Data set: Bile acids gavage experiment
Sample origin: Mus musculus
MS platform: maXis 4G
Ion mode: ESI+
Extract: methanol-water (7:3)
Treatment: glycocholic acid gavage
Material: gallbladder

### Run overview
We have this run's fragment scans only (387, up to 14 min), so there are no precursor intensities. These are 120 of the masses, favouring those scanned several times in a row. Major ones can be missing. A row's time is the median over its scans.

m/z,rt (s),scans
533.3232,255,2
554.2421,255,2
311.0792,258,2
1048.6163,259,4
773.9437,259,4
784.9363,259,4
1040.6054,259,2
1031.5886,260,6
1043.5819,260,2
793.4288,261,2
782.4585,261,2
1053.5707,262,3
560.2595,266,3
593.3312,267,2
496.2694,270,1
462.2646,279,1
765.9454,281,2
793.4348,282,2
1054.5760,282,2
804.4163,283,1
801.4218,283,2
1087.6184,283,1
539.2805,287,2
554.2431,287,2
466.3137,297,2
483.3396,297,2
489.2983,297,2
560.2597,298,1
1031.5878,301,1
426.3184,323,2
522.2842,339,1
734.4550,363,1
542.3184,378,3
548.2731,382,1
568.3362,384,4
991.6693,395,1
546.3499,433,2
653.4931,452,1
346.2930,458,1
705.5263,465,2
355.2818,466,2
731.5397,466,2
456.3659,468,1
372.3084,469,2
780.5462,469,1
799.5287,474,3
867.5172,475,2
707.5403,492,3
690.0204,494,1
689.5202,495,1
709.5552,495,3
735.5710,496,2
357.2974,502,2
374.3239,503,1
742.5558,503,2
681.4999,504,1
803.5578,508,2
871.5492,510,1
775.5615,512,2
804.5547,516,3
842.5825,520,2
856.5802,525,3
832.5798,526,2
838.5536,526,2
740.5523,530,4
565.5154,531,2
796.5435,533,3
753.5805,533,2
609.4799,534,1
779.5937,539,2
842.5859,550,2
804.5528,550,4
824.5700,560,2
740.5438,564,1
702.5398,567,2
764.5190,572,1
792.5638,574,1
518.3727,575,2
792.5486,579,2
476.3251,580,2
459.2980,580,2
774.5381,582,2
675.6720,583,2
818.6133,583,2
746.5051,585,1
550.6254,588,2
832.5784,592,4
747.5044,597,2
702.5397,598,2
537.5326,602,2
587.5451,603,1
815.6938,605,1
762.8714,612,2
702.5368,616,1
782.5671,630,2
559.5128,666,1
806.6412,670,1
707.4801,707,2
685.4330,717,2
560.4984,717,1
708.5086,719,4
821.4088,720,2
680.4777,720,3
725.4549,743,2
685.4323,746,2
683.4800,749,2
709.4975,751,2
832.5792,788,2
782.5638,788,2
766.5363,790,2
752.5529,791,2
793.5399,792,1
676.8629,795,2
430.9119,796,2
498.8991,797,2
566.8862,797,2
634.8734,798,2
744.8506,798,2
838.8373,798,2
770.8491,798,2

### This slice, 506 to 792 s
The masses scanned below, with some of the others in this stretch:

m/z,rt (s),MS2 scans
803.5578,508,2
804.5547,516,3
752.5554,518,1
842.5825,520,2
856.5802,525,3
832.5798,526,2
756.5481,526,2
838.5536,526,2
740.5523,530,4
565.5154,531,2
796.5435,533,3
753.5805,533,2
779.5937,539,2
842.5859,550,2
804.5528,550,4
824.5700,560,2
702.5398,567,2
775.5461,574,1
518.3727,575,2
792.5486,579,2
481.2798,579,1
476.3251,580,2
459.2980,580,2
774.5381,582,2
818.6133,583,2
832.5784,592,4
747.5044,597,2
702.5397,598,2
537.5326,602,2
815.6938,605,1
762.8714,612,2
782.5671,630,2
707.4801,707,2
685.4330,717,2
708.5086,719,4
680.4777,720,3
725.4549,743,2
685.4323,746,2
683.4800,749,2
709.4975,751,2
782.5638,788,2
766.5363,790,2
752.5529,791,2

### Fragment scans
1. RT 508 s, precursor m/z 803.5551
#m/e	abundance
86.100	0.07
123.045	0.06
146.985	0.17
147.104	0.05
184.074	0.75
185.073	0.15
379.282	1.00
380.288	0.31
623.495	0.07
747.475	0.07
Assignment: Fragments with one fitting formula: 123.045 C7H7O2+. No confident formula. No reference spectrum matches.

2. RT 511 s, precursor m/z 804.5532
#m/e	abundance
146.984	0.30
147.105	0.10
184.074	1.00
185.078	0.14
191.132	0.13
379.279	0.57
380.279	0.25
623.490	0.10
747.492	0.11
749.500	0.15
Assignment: Ion C46H79NO8P+, likely [M+H]+ of C46H78NO8P; structure open. Confidence 0.74. Class: Glycerophospholipids. A better scan would help confirm this.
Peak formulas, by exact mass: 146.984 = C4H4O4P+; 191.132 = C12H17NO+•; 749.500 = C42H72NO8P+•

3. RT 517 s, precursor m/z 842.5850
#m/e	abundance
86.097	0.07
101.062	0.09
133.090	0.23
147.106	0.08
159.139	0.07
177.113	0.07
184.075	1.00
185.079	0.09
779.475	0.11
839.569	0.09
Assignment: Best ion formula, uncertain: C46H85NO10P+.

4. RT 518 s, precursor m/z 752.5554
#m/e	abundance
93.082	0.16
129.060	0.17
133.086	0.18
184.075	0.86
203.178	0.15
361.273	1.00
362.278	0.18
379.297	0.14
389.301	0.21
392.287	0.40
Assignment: The ion is C43H79NO7P+. Confidence 0.98. Class: Glycerophospholipids.
Peak formulas, by exact mass: 361.273 = C23H37O3+; 379.297 = C20H44O4P+

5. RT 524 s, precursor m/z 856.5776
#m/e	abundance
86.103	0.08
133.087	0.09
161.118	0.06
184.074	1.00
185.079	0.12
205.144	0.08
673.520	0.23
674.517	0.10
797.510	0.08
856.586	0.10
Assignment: Best ion formula, uncertain: C50H83NO8P+. Confidence 0.66.
Peak formulas, by exact mass: 161.118 = C8H17O3+; 205.144 = C10H21O4+; 674.517 = C44H68NO4+; 797.510 = C47H74O8P+; 856.586 = precursor

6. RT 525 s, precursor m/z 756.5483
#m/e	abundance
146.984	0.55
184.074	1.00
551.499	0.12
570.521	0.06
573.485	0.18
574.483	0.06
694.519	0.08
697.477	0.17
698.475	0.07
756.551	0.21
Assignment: Ion C42H79NO8P+, likely [M+H]+ of C42H78NO8P; structure open. Confidence 0.84. Class: Glycerophospholipids.
Peak formulas, by exact mass: 146.984 = C4H4O4P+; 574.483 = C36H64NO4+; 694.519 = C40H73NO6P+; 698.475 = C38H69NO8P+; 756.551 = precursor

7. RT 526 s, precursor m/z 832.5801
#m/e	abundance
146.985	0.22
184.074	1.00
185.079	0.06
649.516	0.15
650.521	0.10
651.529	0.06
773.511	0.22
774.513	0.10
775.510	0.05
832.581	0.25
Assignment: Best ion formula, uncertain: C46H84NNaO8P+. Confidence 0.61. Class: Glycerophospholipids.
Peak formulas, by exact mass: 146.985 = C4H4O4P+; 773.511 = C43H75NaO8P+; 832.581 = precursor

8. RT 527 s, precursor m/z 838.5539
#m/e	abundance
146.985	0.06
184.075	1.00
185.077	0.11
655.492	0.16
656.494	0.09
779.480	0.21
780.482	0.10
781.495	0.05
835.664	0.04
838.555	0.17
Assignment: Ion C46H81NO10P+, likely [M+H]+ of C46H80NO10P; structure open. A better scan would help confirm this. Confidence 0.72.
Peak formulas, by exact mass: 146.985 = C4H4O4P+; 780.482 = C42H71NO10P+; 838.555 = precursor

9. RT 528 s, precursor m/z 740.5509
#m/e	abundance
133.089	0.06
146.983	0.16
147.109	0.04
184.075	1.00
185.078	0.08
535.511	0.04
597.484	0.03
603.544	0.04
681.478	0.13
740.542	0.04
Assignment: Probably PC O-34:4, C42H78NO7P, as [M+H]+. Confidence 0.78.
Peak formulas, by exact mass: 535.511 = C35H67O3+

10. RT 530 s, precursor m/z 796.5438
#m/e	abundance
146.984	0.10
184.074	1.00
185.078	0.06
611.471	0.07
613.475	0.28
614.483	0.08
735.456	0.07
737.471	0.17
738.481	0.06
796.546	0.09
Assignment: Best ion formula, uncertain: C42H80NNaO9P+. Confidence 0.64.
Peak formulas, by exact mass: 146.984 = C4H4O4P+; 737.471 = C39H71NaO9P+; 796.546 = precursor

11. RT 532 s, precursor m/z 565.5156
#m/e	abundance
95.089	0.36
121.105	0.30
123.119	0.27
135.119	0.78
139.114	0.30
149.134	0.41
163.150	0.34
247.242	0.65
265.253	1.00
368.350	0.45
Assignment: Best ion formula, uncertain: C36H69O4+. A better scan would help confirm this. Much of the strong signal is not assigned to this ion.

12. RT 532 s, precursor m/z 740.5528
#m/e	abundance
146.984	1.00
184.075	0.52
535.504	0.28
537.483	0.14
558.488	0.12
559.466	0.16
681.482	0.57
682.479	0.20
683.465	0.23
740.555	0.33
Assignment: Probably PC O-34:4, C42H78NO7P, as [M+H]+. A better scan would help confirm this. Confidence 0.71.
Peak formulas, by exact mass: 146.984 = C4H4O4P+; 558.488 = C36H64NO3+; 682.479 = C38H69NO7P+; 740.555 = precursor

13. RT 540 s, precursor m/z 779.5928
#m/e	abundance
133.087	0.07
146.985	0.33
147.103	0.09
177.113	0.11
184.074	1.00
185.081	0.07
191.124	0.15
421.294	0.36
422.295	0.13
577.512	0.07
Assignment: Fragments with one fitting formula: 147.103 C7H15O3+. No confident formula. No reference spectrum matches.

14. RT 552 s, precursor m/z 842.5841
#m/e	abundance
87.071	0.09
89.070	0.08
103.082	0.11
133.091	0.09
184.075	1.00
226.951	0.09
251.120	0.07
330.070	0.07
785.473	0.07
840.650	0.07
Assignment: Best ion formula, uncertain: C46H85NO10P+.

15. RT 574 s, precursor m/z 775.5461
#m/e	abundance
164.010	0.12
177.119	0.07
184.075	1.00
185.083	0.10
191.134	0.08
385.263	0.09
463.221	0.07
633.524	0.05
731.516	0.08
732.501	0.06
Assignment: Best ion formula, uncertain: C45H77NO7P+. The selected precursor is its M+1 isotope peak.

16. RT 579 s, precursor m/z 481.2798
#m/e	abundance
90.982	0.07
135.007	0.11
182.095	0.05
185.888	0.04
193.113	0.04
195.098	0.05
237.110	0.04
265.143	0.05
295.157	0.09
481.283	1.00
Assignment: The ion is C30H38N2NaO2+. Another ion of the same compound would help confirm this. Confidence 0.93.
Peak formulas, by exact mass: 182.095 = C11H13NNa+; 295.157 = C19H21NO2+•; 481.283 = precursor

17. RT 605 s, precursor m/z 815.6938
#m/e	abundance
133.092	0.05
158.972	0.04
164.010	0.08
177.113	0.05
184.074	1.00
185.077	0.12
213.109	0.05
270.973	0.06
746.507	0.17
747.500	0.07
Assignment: Ion C47H96N2O6P+, likely [M+H]+ of C47H95N2O6P; structure open. Confidence 0.88. Class: Sphingolipids.

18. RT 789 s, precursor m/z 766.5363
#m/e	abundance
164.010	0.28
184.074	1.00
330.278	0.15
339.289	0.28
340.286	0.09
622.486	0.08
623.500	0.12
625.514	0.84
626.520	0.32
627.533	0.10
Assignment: The ion is C43H77NO8P+. Confidence 0.98. Class: Glycerophospholipids.
Peak formulas, by exact mass: 164.010 = C4H7NO4P+; 330.278 = C22H36NO+; 339.289 = C21H39O3+; 340.286 = C20H38NO3+; 622.486 = C40H64NO4+; 623.500 = C34H72O7P+

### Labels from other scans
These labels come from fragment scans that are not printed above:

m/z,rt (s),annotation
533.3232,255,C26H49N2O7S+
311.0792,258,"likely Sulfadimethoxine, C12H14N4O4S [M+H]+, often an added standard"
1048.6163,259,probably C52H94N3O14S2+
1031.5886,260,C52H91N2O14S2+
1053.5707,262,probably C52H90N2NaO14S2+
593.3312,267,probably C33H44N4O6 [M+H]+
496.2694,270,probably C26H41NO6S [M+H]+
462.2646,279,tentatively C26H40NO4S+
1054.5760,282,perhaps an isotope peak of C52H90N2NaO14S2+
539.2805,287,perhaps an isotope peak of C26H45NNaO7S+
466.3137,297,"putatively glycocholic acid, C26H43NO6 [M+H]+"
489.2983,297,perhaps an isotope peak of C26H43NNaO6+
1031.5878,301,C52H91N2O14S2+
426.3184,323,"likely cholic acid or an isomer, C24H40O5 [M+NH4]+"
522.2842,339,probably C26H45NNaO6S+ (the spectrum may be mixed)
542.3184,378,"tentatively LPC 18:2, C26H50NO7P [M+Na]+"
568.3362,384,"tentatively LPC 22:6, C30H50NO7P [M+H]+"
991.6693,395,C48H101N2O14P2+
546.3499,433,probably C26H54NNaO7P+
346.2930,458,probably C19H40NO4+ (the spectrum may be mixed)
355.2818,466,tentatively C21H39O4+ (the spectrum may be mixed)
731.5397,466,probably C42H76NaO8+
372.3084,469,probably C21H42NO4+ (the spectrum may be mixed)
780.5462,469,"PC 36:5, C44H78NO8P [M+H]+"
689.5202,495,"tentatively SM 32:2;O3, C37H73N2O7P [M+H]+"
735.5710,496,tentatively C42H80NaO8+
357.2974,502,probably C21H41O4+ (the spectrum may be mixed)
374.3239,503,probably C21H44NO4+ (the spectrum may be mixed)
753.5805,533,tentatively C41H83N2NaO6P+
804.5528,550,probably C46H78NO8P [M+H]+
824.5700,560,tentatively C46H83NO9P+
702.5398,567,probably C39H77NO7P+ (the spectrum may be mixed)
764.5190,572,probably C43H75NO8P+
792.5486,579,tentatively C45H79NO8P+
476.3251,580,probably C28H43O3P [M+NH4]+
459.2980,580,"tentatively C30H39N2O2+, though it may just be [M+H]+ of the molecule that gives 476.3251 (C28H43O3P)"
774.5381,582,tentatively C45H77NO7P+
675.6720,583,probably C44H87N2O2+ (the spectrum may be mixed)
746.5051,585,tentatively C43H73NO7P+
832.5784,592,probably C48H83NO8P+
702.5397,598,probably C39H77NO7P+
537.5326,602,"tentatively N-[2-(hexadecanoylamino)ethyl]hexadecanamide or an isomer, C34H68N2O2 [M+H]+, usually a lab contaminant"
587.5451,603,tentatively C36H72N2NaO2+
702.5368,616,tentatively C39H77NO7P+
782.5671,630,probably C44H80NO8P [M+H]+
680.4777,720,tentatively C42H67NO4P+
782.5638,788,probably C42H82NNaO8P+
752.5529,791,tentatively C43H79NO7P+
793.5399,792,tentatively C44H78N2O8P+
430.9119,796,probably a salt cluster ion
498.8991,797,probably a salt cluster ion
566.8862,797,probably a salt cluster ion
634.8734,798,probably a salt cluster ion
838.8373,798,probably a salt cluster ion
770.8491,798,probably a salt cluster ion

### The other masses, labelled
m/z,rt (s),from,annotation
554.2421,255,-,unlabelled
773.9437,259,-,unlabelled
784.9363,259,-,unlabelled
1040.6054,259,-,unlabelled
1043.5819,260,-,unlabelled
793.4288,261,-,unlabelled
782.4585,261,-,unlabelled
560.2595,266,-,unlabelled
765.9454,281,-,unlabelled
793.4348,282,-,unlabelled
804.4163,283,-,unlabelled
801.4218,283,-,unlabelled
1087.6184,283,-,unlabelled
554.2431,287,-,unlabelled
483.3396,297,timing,probably [M+NH4]+ of the molecule that gives 466.3137 (putatively glycocholic acid)
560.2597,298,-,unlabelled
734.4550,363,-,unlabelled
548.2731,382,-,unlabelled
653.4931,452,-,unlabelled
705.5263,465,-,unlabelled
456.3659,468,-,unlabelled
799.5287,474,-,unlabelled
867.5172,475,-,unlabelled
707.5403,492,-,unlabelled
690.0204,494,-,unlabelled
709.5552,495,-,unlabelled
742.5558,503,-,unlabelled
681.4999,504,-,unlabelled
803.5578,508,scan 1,unlabelled
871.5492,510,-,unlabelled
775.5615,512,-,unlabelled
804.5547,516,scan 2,probably C46H78NO8P [M+H]+
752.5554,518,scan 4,C43H79NO7P+
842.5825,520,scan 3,tentatively C46H85NO10P+
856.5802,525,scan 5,tentatively C50H83NO8P+
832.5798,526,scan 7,tentatively C46H84NNaO8P+
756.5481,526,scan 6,probably C42H78NO8P [M+H]+
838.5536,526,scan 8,probably C46H80NO10P [M+H]+
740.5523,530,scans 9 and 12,"likely PC O-34:4, C42H78NO7P [M+H]+"
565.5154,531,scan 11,tentatively C36H69O4+ (the spectrum may be mixed)
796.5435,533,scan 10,tentatively C42H80NNaO9P+
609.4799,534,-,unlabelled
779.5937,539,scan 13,unlabelled
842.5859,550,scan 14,tentatively C46H85NO10P+
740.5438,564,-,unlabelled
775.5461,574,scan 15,perhaps an isotope peak of C45H77NO7P+
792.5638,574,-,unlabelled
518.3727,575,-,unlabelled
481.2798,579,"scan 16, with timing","probably C30H38N2NaO2+, though it may just be [M+Na]+ of the molecule that gives 476.3251 (C28H43O3P)"
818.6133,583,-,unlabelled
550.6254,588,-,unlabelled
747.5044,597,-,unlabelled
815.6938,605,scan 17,probably C47H95N2O6P [M+H]+
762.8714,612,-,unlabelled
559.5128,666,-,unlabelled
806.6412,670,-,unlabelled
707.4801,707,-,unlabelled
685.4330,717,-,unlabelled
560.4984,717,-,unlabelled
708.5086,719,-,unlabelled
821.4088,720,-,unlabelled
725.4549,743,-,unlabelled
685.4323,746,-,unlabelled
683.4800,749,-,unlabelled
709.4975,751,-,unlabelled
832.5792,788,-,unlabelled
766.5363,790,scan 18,C43H77NO8P+
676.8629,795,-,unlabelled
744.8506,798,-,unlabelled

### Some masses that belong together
- At 297 s, 2 masses probably come from one molecule, putatively glycocholic acid (C26H43NO6): 466.3137 [M+H]+ and 483.3396 [M+NH4]+.